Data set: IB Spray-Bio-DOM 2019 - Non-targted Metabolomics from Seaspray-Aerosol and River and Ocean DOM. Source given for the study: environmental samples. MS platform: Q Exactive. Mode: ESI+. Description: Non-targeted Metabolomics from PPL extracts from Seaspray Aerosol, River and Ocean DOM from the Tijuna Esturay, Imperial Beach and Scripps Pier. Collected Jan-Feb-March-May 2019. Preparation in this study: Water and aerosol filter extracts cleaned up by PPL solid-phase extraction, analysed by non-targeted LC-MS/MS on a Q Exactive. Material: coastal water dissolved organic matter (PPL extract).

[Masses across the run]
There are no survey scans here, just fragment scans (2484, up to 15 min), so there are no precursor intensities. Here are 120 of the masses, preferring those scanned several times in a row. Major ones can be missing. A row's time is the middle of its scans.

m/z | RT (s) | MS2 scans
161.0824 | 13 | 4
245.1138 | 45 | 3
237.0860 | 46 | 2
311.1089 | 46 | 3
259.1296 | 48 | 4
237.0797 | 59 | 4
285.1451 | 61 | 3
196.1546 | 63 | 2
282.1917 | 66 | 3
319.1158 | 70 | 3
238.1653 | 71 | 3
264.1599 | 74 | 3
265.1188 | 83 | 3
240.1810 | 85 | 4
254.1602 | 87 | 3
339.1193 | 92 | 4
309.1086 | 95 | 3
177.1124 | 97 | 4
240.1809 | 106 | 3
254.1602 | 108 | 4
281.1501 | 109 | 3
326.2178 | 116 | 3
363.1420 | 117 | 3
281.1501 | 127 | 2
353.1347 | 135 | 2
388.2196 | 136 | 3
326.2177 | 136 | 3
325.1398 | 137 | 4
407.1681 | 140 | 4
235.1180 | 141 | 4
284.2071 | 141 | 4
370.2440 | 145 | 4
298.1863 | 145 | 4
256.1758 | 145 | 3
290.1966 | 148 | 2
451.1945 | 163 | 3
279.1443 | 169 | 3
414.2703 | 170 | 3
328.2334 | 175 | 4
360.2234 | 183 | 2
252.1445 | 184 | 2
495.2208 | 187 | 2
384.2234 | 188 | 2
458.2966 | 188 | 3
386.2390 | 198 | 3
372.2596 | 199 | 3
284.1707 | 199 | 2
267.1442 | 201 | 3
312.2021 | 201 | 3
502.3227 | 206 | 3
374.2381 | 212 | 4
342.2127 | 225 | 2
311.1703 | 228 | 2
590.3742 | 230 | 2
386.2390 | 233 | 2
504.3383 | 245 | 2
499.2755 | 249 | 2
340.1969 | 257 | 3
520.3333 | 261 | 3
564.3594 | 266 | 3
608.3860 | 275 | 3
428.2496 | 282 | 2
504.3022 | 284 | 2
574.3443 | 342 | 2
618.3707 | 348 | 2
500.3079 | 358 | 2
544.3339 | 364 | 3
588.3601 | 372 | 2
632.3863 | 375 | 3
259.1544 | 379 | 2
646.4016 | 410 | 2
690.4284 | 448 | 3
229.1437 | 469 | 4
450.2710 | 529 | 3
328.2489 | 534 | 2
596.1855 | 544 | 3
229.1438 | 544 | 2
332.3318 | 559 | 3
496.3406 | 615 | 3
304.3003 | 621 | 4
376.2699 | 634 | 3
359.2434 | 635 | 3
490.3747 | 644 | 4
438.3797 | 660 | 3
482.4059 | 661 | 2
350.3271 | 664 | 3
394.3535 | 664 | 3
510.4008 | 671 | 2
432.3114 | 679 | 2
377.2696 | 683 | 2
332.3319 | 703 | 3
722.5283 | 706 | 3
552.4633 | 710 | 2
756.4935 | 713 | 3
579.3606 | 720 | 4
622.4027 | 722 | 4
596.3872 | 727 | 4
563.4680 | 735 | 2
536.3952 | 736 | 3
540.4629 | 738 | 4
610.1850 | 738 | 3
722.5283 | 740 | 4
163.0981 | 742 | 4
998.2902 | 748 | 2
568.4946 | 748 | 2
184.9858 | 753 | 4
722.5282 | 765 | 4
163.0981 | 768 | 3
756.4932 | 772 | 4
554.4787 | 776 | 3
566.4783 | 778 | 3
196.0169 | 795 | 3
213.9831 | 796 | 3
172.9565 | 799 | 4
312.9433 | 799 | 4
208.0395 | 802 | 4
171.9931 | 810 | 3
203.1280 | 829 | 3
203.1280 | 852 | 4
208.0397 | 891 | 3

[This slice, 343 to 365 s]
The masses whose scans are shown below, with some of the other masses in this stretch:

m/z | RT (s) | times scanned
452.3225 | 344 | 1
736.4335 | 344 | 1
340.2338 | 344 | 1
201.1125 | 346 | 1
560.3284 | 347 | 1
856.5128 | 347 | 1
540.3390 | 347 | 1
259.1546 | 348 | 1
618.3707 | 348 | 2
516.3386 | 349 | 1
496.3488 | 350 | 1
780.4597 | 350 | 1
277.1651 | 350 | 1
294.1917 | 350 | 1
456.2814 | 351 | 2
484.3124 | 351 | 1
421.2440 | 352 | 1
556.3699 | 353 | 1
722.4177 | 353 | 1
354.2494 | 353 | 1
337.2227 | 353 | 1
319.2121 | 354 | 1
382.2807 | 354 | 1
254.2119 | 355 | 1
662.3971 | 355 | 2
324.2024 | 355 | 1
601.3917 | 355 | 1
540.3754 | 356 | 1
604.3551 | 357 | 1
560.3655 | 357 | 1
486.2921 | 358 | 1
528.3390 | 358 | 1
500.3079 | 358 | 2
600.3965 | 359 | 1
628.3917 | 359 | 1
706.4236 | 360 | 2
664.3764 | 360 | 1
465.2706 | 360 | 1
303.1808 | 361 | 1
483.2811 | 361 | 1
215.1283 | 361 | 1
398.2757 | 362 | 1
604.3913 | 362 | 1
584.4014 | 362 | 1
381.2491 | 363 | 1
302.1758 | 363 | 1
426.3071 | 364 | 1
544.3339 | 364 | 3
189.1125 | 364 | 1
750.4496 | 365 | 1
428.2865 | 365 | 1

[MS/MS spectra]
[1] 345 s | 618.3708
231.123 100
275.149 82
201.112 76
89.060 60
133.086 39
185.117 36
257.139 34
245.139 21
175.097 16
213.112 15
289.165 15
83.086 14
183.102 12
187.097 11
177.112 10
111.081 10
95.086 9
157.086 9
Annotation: C27H56NO14+; most likely C27H52O14 as [M+NH4]+. No structure assigned.
Peak formulas, by exact mass:
m/z 83.086 C6H11+
m/z 89.060 C4H9O2+
m/z 95.086 C7H11+
m/z 111.081 C7H11O+
m/z 157.086 C8H13O3+
m/z 175.097 C8H15O4+
m/z 177.112 C8H17O4+
m/z 183.102 C10H15O3+
m/z 185.117 C10H17O3+
m/z 187.097 C9H15O4+
m/z 201.112 C10H17O4+
m/z 213.112 C11H17O4+
m/z 231.123 C11H19O5+
m/z 245.139 C12H21O5+
m/z 257.139 C13H21O5+
m/z 275.149 C13H23O6+
m/z 289.165 C14H25O6+

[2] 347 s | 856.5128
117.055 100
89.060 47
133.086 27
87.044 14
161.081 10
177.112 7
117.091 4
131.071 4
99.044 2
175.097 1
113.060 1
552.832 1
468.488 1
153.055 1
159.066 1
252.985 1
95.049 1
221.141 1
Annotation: Tentatively COC(=O)COCCOCCOCCOCCOCCOCCOCCOCCOCCOCCOCCOCCOCCOCCOCCOCCOCCO (C37H74O20, [M+NH4]+). Class: Carboxylic acids and derivatives.
Candidates for C37H74O20 [M+NH4]+, with the chance of each:
COC(=O)COCCOCCOCCOCCOCCOCCOCCOCCOCCOCCOCCOCCOCCOCCOCCOCCOCCO, p=0.52
O=C(O)CCOCCOCCOCCOCCOCCOCCOCCOCCOCCOCCOCCOCCOCCOCCOCCOCCOCCO, p=0.07
not listed, p=0.41
Peak formulas, by exact mass:
m/z 87.044 C4H7O2+
m/z 89.060 C4H9O2+
m/z 117.055 C5H9O3+
m/z 161.081 C7H13O4+
m/z 177.112 C8H17O4+

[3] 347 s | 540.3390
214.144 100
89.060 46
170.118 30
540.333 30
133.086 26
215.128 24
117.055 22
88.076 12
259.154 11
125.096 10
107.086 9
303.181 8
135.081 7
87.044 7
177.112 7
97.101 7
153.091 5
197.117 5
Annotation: C25H50NO11+; most likely C25H49NO11 as [M+H]+. No structure assigned.
Candidates for C25H49NO11 [M+H]+, with the chance of each:
NC(=O)CCCCCCCC(=O)OCCOCCOCCOCCOCCOCCOCCOCCO (in silico), p=0.14
not listed, p=0.86
Peak formulas, by exact mass:
m/z 87.044 C4H7O2+
m/z 88.076 C4H10NO+
m/z 89.060 C4H9O2+
m/z 97.101 C7H13+
m/z 107.086 C8H11+
m/z 117.055 C5H9O3+
m/z 125.096 C8H13O+
m/z 135.081 C9H11O+
m/z 153.091 C9H13O2+
m/z 170.118 C9H16NO2+
m/z 177.112 C8H17O4+
m/z 197.117 C11H17O3+
m/z 214.144 C11H20NO3+
m/z 215.128 C11H19O4+
m/z 259.154 C13H23O5+
m/z 303.181 C15H27O6+
m/z 540.333 C25H50NO11+ (precursor)

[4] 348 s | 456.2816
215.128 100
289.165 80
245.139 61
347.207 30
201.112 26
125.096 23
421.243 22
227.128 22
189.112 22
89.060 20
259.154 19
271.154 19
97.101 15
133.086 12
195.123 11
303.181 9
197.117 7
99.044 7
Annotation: C20H42NO10+; most likely C20H38O10 as [M+NH4]+. No structure assigned.
Peak formulas, by exact mass:
m/z 89.060 C4H9O2+
m/z 97.101 C7H13+
m/z 99.044 C5H7O2+
m/z 125.096 C8H13O+
m/z 189.112 C9H17O4+
m/z 195.123 C8H19O5+
m/z 197.117 C11H17O3+
m/z 201.112 C10H17O4+
m/z 215.128 C11H19O4+
m/z 227.128 C12H19O4+
m/z 245.139 C12H21O5+
m/z 347.207 C17H31O7+
m/z 421.243 C20H37O9+

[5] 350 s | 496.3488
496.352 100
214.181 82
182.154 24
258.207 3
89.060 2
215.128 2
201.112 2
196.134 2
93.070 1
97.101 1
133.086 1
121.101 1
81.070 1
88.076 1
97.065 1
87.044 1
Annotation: Candidate ion formulas, none certain: C24H50NO9+ 0.87. If C24H50NO9+: fragment formulas: 214.181 C12H24NO2+, 182.154 C11H20NO+.

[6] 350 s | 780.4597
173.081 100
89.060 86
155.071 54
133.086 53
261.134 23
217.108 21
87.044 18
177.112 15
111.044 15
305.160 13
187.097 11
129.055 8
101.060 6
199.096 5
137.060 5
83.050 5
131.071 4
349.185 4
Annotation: C34H70NO18+; most likely C34H66O18 as [M+NH4]+. No structure assigned.
Peak formulas, by exact mass:
m/z 83.050 C5H7O+
m/z 87.044 C4H7O2+
m/z 89.060 C4H9O2+
m/z 101.060 C5H9O2+
m/z 111.044 C6H7O2+
m/z 129.055 C6H9O3+
m/z 131.071 C6H11O3+
m/z 137.060 C8H9O2+
m/z 155.071 C8H11O3+
m/z 173.081 C8H13O4+
m/z 177.112 C8H17O4+
m/z 187.097 C9H15O4+
m/z 199.096 C10H15O4+
m/z 217.108 C10H17O5+
m/z 261.134 C12H21O6+
m/z 305.160 C14H25O7+

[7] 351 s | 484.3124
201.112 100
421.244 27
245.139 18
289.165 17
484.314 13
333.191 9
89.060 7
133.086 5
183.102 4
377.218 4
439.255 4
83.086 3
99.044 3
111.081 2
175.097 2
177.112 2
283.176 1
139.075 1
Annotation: Tentative composition C22H46NO10+.
Peak formulas, by exact mass:
m/z 89.060 C4H9O2+
m/z 183.102 C10H15O3+
m/z 201.112 C10H17O4+
m/z 245.139 C12H21O5+
m/z 421.244 C20H37O9+
m/z 484.314 C22H46NO10+ (precursor)

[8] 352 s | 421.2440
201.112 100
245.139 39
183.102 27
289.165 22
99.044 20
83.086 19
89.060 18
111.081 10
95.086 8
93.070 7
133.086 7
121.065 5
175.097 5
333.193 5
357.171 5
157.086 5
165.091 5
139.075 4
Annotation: Comes out with scan 4, and together they fit one molecule, C20H38O10, as [M+NH4]+ there and [M+H-H2O]+ here. So this ion is probably C20H37O9+.
Candidates for C20H36O9 [M+H]+, with the chance of each:
O=C1CCCCCCC(=O)OCCOCCOCCOCCOCCOCCO1 (in silico), p=0.13
not listed, p=0.87
Peak formulas, by exact mass:
m/z 83.086 C6H11+
m/z 89.060 C4H9O2+
m/z 93.070 C7H9+
m/z 95.086 C7H11+
m/z 99.044 C5H7O2+
m/z 111.081 C7H11O+
m/z 121.065 C8H9O+
m/z 139.075 C8H11O2+
m/z 157.086 C8H13O3+
m/z 165.091 C10H13O2+
m/z 175.097 C8H15O4+
m/z 183.102 C10H15O3+
m/z 201.112 C10H17O4+
m/z 245.139 C12H21O5+
m/z 289.165 C14H25O6+

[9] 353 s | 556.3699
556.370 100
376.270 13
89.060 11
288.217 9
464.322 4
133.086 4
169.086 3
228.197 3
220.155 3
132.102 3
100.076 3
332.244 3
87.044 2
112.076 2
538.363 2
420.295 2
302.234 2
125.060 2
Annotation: Tentative composition C26H54NO11+.
Peak formulas, by exact mass:
m/z 87.044 C4H7O2+
m/z 89.060 C4H9O2+
m/z 100.076 C5H10NO+
m/z 112.076 C6H10NO+
m/z 125.060 C7H9O2+
m/z 132.102 C6H14NO2+
m/z 169.086 C9H13O3+
m/z 220.155 C10H22NO4+
m/z 228.197 C13H26NO2+
m/z 288.217 C15H30NO4+
m/z 302.234 C16H32NO4+
m/z 332.244 C17H34NO5+
m/z 376.270 C19H38NO6+
m/z 464.322 C23H46NO8+
m/z 556.370 C26H54NO11+ (precursor)

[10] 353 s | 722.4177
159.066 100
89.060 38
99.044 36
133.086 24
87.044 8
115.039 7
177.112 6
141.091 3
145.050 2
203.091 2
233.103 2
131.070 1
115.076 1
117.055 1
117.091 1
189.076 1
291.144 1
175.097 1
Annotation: Candidate ion formulas, none certain: C31H64NO17+ 0.74. If right, neutral C31H60O17, [M+NH4]+. If C31H64NO17+: fragment formulas: 177.112 C8H17O4+, 159.066 C7H11O4+, 115.039 C5H7O3+, 99.044 C5H7O2+, 89.060 C4H9O2+, 87.044 C4H7O2+.

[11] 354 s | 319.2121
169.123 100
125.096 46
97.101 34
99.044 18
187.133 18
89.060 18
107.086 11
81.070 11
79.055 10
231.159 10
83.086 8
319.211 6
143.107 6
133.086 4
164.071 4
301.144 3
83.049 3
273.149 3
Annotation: The ion is C16H31O6+.
Peak formulas, by exact mass:
m/z 79.055 C6H7+
m/z 81.070 C6H9+
m/z 83.086 C6H11+
m/z 89.060 C4H9O2+
m/z 97.101 C7H13+
m/z 99.044 C5H7O2+
m/z 107.086 C8H11+
m/z 125.096 C8H13O+
m/z 143.107 C8H15O2+
m/z 169.123 C10H17O2+
m/z 187.133 C10H19O3+
m/z 231.159 C12H23O4+
m/z 319.211 C16H31O6+ (precursor)

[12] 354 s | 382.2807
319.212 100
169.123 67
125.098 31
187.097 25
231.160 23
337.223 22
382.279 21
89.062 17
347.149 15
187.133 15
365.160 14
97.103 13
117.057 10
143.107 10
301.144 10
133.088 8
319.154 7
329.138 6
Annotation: C18H40NO7+; most likely C18H36O7 as [M+NH4]+. No structure assigned.
Peak formulas, by exact mass:
m/z 143.107 C8H15O2+
m/z 169.123 C10H17O2+
m/z 187.097 C9H15O4+
m/z 187.133 C10H19O3+
m/z 319.212 C16H31O6+
m/z 337.223 C16H33O7+
m/z 382.279 C18H40NO7+ (precursor)

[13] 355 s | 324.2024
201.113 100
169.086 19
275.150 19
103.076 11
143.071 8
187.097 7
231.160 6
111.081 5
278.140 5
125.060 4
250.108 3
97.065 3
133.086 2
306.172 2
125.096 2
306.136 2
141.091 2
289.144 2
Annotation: Tentative composition C14H30NO7+. Another ion of the same compound would help confirm this. Much of the strong signal is not assigned to this ion.

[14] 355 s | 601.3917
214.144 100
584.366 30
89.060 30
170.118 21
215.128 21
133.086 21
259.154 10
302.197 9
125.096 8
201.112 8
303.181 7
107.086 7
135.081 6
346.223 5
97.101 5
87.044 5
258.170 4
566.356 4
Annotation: Tentative composition C27H57N2O12+. Another ion of the same compound would help confirm this.
Peak formulas, by exact mass:
m/z 87.044 C4H7O2+
m/z 89.060 C4H9O2+
m/z 97.101 C7H13+
m/z 107.086 C8H11+
m/z 125.096 C8H13O+
m/z 135.081 C9H11O+
m/z 170.118 C9H16NO2+
m/z 201.112 C10H17O4+
m/z 214.144 C11H20NO3+
m/z 215.128 C11H19O4+
m/z 258.170 C13H24NO4+
m/z 259.154 C13H23O5+
m/z 302.197 C15H28NO5+
m/z 303.181 C15H27O6+
m/z 566.356 C27H52NO11+
m/z 584.366 C27H54NO12+

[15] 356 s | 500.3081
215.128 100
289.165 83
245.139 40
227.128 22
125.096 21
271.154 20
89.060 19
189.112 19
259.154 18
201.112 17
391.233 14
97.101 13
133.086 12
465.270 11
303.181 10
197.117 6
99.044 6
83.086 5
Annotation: C22H46NO11+; most likely C22H42O11 as [M+NH4]+. No structure assigned.
Peak formulas, by exact mass:
m/z 83.086 C6H11+
m/z 89.060 C4H9O2+
m/z 97.101 C7H13+
m/z 99.044 C5H7O2+
m/z 125.096 C8H13O+
m/z 189.112 C9H17O4+
m/z 197.117 C11H17O3+
m/z 201.112 C10H17O4+
m/z 215.128 C11H19O4+
m/z 227.128 C12H19O4+
m/z 245.139 C12H21O5+
m/z 259.154 C13H23O5+
m/z 271.154 C14H23O5+
m/z 391.233 C19H35O8+
m/z 465.270 C22H41O10+

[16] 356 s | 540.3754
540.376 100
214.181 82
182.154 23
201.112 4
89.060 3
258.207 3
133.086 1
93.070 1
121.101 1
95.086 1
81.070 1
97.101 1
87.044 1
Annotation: Tentative composition C26H54NO10+. The call may need more than this one scan.
Peak formulas, by exact mass:
m/z 182.154 C11H20NO+
m/z 201.112 C10H17O4+
m/z 214.181 C12H24NO2+
m/z 540.376 C26H54NO10+ (precursor)

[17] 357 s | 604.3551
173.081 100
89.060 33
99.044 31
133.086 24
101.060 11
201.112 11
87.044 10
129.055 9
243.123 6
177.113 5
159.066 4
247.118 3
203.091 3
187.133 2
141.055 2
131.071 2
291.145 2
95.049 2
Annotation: C26H54NO14+; most likely C26H50O14 as [M+NH4]+. No structure assigned.
Candidates for C26H50O14 [M+NH4]+, with the chance of each:
COC(=O)CCCC(=O)OCCOCCOCCOCCOCCOCCOCCOCCOCCOCCO (in silico), p=0.09
O=C(O)CCCCC(=O)OCCOCCOCCOCCOCCOCCOCCOCCOCCOCCO, p=0.07
not listed, p=0.84
Peak formulas, by exact mass:
m/z 87.044 C4H7O2+
m/z 89.060 C4H9O2+
m/z 99.044 C5H7O2+
m/z 101.060 C5H9O2+
m/z 129.055 C6H9O3+
m/z 173.081 C8H13O4+
m/z 177.113 C8H17O4+
m/z 201.112 C10H17O4+
m/z 243.123 C12H19O5+

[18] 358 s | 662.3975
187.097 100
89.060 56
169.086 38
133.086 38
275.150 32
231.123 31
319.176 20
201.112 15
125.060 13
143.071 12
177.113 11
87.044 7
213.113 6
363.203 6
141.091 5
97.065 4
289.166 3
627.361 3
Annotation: C29H60NO15+; most likely C29H56O15 as [M+NH4]+. No structure assigned.
Candidates for C29H56O15 [M+NH4]+, with the chance of each:
O=C(O)CCCCCC(=O)OCCOCCOCCOCCOCCOCCOCCOCCOCCOCCOCCO (in silico), p=0.06
O=C(CCCCCC(=O)OCCOCCOCCOCCOCCOCCO)OCCOCCOCCOCCOCCO (in silico), p=0.04
not listed, p=0.90
Peak formulas, by exact mass:
m/z 87.044 C4H7O2+
m/z 89.060 C4H9O2+
m/z 125.060 C7H9O2+
m/z 141.091 C8H13O2+
m/z 143.071 C7H11O3+
m/z 169.086 C9H13O3+
m/z 177.113 C8H17O4+
m/z 187.097 C9H15O4+
m/z 201.112 C10H17O4+
m/z 213.113 C11H17O4+
m/z 231.123 C11H19O5+
m/z 275.150 C13H23O6+
m/z 319.176 C15H27O7+
m/z 363.203 C17H31O8+

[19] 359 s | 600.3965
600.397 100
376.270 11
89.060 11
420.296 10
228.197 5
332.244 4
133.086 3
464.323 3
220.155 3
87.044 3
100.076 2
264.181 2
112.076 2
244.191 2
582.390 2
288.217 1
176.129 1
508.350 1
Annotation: Candidate ion formulas, none certain: C28H58NO12+ 0.67. If C28H58NO12+: assigned product ions: 508.350 C25H50NO9+, 464.323 C23H46NO8+, 420.296 C21H42NO7+, 376.270 C19H38NO6+, 332.244 C17H34NO5+, 288.217 C15H30NO4+, 264.181 C12H26NO5+, 244.191 C13H26NO3+, 228.197 C13H26NO2+, 220.155 C10H22NO4+, 176.129 C8H18NO3+, 89.060 C4H9O2+, 87.044 C4H7O2+.

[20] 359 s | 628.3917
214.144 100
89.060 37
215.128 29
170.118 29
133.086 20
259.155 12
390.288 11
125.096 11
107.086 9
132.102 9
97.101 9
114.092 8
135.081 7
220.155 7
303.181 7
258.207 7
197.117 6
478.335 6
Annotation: Small ions: 170.118 C9H16NO2+, 135.081 C9H11O+, 132.102 C6H14NO2+, 125.096 C8H13O+, 114.092 C6H12NO+, 107.086 C8H11+, 97.101 C7H13+, 89.060 C4H9O2+. Often a marker: 89.060 (polyethylene glycol unit); isomers are possible.

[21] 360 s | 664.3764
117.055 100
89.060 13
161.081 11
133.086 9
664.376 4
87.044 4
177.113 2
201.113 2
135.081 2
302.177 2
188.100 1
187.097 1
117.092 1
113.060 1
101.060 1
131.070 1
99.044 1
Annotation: C28H58NO16+; most likely C28H54O16 as [M+NH4]+. No structure assigned. Class: Carboxylic acids and derivatives.
Candidates for C28H54O16 [M+NH4]+, with the chance of each:
COC(=O)COCCOCCOCCOCCOCCOCCOCCOCCOCCOCCOCCOCC(=O)OC, p=0.46
O=C(O)CCOCCOCCOCCOCCOCCOCCOCCOCCOCCOCCOCCOCCC(=O)O, p=0.20
not listed, p=0.34
Peak formulas, by exact mass:
m/z 89.060 C4H9O2+
m/z 117.055 C5H9O3+
m/z 161.081 C7H13O4+
m/z 664.376 C28H58NO16+ (precursor)

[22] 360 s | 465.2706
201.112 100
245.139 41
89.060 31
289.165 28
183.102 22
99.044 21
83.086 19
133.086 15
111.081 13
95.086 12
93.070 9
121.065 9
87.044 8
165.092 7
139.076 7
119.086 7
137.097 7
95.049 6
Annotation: Elutes with scan 15, and the two masses fit one molecule, C22H42O11, as [M+NH4]+ there and [M+H-H2O]+ here. The ion is then C22H41O10+.
Candidates for C22H40O10 [M+H]+, with the chance of each:
O=C1CCCCCCC(=O)OCCOCCOCCOCCOCCOCCOCCO1 (in silico), p=0.10
not listed, p=0.90
Peak formulas, by exact mass:
m/z 83.086 C6H11+
m/z 87.044 C4H7O2+
m/z 89.060 C4H9O2+
m/z 93.070 C7H9+
m/z 95.049 C6H7O+
m/z 95.086 C7H11+
m/z 99.044 C5H7O2+
m/z 111.081 C7H11O+
m/z 119.086 C9H11+
m/z 121.065 C8H9O+
m/z 137.097 C9H13O+
m/z 139.076 C8H11O2+
m/z 165.092 C10H13O2+
m/z 183.102 C10H15O3+
m/z 201.112 C10H17O4+
m/z 245.139 C12H21O5+
m/z 289.165 C14H25O6+

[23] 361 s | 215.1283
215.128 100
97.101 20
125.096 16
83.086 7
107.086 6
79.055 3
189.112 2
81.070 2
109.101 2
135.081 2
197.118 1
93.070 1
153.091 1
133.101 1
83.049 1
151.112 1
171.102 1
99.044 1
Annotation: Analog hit: Azelaic acid | O=C(O)CCCCCCCC(=O)O | [M+H]+ | delta +26.0157 | +C2H2. Ion C11H19O4+, neutral C11H18O4. Suggests C2H2 more (two carbons and a double bond). The formula is firmer than the structure.
Peak formulas, by exact mass:
m/z 79.055 C6H7+
m/z 81.070 C6H9+
m/z 83.049 C5H7O+
m/z 83.086 C6H11+
m/z 93.070 C7H9+
m/z 97.101 C7H13+
m/z 99.044 C5H7O2+
m/z 107.086 C8H11+
m/z 109.101 C8H13+
m/z 125.096 C8H13O+
m/z 135.081 C9H11O+
m/z 151.112 C10H15O+
m/z 153.091 C9H13O2+
m/z 171.102 C9H15O3+
m/z 189.112 C9H17O4+
m/z 197.118 C11H17O3+
m/z 215.128 C11H19O4+ (precursor)

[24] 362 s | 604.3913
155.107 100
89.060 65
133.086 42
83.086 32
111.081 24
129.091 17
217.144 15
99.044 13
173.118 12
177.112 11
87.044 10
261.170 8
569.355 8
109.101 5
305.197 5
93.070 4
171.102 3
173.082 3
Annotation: C27H58NO13+; most likely C27H54O13 as [M+NH4]+. No structure assigned.
Peak formulas, by exact mass:
m/z 83.086 C6H11+
m/z 87.044 C4H7O2+
m/z 89.060 C4H9O2+
m/z 99.044 C5H7O2+
m/z 109.101 C8H13+
m/z 111.081 C7H11O+
m/z 129.091 C7H13O2+
m/z 155.107 C9H15O2+
m/z 173.118 C9H17O3+
m/z 177.112 C8H17O4+
m/z 217.144 C11H21O4+
m/z 261.170 C13H25O5+
m/z 305.197 C15H29O6+
m/z 569.355 C27H53O12+

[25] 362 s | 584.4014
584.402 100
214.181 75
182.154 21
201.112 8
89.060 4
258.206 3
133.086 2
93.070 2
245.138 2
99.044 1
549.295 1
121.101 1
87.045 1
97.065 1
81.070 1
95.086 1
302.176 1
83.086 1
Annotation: Candidate ion formulas, none certain: C28H58NO11+ 0.75. If C28H58NO11+: assigned ions: 214.181 C12H24NO2+, 201.112 C10H17O4+, 182.154 C11H20NO+, 89.060 C4H9O2+.

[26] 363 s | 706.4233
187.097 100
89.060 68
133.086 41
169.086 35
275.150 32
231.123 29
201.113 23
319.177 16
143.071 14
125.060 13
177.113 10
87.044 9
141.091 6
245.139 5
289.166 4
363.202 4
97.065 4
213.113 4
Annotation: C31H64NO16+; most likely C31H60O16 as [M+NH4]+. No structure assigned.
Candidates for C31H60O16 [M+NH4]+, with the chance of each:
O=C(O)CCCCCC(=O)OCCOCCOCCOCCOCCOCCOCCOCCOCCOCCOCCOCCO (in silico), p=0.12
O=C(CCCCCC(=O)OCCOCCOCCOCCOCCOCCO)OCCOCCOCCOCCOCCOCCO (in silico), p=0.04
not listed, p=0.84
Peak formulas, by exact mass:
m/z 87.044 C4H7O2+
m/z 89.060 C4H9O2+
m/z 97.065 C6H9O+
m/z 125.060 C7H9O2+
m/z 141.091 C8H13O2+
m/z 143.071 C7H11O3+
m/z 169.086 C9H13O3+
m/z 177.113 C8H17O4+
m/z 187.097 C9H15O4+
m/z 201.113 C10H17O4+
m/z 231.123 C11H19O5+
m/z 245.139 C12H21O5+
m/z 275.150 C13H23O6+
m/z 289.166 C14H25O6+
m/z 319.177 C15H27O7+
m/z 363.202 C17H31O8+

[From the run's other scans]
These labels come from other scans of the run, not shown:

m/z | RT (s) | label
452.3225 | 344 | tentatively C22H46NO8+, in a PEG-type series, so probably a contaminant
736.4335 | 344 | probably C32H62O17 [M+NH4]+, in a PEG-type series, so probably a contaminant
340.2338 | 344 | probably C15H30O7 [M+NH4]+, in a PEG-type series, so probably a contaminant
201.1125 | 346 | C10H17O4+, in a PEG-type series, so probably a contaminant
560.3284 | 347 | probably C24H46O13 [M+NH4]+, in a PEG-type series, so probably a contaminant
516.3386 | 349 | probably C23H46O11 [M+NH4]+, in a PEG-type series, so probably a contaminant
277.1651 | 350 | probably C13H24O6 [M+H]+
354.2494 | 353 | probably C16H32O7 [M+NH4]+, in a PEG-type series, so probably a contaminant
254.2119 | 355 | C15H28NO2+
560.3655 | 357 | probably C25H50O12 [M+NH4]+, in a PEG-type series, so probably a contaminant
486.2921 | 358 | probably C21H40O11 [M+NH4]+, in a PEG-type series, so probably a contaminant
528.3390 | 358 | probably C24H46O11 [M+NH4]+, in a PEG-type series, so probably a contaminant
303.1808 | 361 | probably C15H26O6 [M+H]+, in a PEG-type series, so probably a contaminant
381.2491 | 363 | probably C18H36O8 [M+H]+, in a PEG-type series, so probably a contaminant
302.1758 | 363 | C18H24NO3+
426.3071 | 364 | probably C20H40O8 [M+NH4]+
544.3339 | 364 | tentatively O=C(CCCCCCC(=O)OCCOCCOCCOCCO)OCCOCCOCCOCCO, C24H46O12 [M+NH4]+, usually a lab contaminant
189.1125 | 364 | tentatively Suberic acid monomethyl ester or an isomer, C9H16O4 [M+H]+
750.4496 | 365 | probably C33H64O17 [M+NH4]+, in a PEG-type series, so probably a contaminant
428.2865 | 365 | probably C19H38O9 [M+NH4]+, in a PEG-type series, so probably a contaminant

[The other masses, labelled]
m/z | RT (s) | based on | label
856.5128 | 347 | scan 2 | tentatively COC(=O)COCCOCCOCCOCCOCCOCCOCCOCCOCCOCCOCCOCCOCCOCCOCCOCCOCCO, C37H74O20 [M+NH4]+, usually a lab contaminant
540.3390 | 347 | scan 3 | probably C25H49NO11 [M+H]+
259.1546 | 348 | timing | probably [M+H-H2O]+ of the molecule that gives 277.1651 (C13H24O6)
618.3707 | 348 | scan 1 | probably C27H52O14 [M+NH4]+, in a PEG-type series, so probably a contaminant
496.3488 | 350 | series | probably a PEG-type polymer or detergent, in a series with steps of C2H4O
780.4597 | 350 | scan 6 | probably C34H66O18 [M+NH4]+, in a PEG-type series, so probably a contaminant
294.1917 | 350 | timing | probably [M+NH4]+ of the molecule that gives 277.1651 (C13H24O6)
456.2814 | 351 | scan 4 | probably C20H38O10 [M+NH4]+, in a PEG-type series, so probably a contaminant
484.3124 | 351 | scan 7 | tentatively C22H46NO10+, in a PEG-type series, so probably a contaminant
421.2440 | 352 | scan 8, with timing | probably [M+H-H2O]+ of the molecule that gives 456.2814 (C20H38O10), in a PEG-type series, so probably a contaminant
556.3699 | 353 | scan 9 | tentatively C26H54NO11+
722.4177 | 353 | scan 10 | no label
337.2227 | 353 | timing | probably [M+H]+ of the molecule that gives 354.2494 (C16H32O7), in a PEG-type series, so probably a contaminant
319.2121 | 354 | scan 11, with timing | probably [M+H-H2O]+ of the molecule that gives 354.2494 (C16H32O7), in a PEG-type series, so probably a contaminant
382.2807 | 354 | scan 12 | probably C18H36O7 [M+NH4]+
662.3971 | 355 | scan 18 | probably C29H56O15 [M+NH4]+, in a PEG-type series, so probably a contaminant
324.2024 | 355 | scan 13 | tentatively C14H30NO7+ (the spectrum may be mixed)
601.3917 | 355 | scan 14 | tentatively C27H57N2O12+
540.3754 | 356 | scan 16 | tentatively C26H54NO10+, in a PEG-type series, so probably a contaminant
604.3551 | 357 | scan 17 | probably C26H50O14 [M+NH4]+, in a PEG-type series, so probably a contaminant
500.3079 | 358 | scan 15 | probably C22H42O11 [M+NH4]+, in a PEG-type series, so probably a contaminant
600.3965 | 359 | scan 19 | no label
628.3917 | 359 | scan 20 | no label
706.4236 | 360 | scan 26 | probably C31H60O16 [M+NH4]+, in a PEG-type series, so probably a contaminant
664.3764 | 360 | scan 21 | probably C28H54O16 [M+NH4]+
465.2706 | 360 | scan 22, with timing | probably [M+H-H2O]+ of the molecule that gives 500.3079 (C22H42O11), in a PEG-type series, so probably a contaminant
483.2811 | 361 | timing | probably [M+H]+ of the molecule that gives 500.3079 (C22H42O11), in a PEG-type series, so probably a contaminant
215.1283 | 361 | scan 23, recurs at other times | probably C11H18O4 [M+H]+ (perhaps background, or a peak's tail)
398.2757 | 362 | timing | probably [M+NH4]+ of the molecule that gives 381.2491 (C18H36O8), in a PEG-type series, so probably a contaminant
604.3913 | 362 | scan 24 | probably C27H54O13 [M+NH4]+, in a PEG-type series, so probably a contaminant
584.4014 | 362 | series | probably a PEG-type polymer or detergent, in a series with steps of C2H4O

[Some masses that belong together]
- At 350 s, 3 masses probably come from one molecule, C13H24O6: 277.1651 [M+H]+, 294.1917 [M+NH4]+ and 259.1546 [M+H-H2O]+.
- At 351 s, 2 masses probably come from one molecule, C20H38O10, in a PEG-type series, so probably a contaminant: 456.2814 [M+NH4]+ and 421.2440 [M+H-H2O]+.
- At 353 s, 3 masses probably come from one molecule, C16H32O7, in a PEG-type series, so probably a contaminant: 354.2494 [M+NH4]+, 337.2227 [M+H]+ and 319.2121 [M+H-H2O]+.
- At 358 s, 3 masses probably come from one molecule, C22H42O11, in a PEG-type series, so probably a contaminant: 500.3079 [M+NH4]+, 483.2811 [M+H]+ and 465.2706 [M+H-H2O]+.
- At 363 s, 2 masses probably come from one molecule, C18H36O8, in a PEG-type series, so probably a contaminant: 381.2491 [M+H]+ and 398.2757 [M+NH4]+.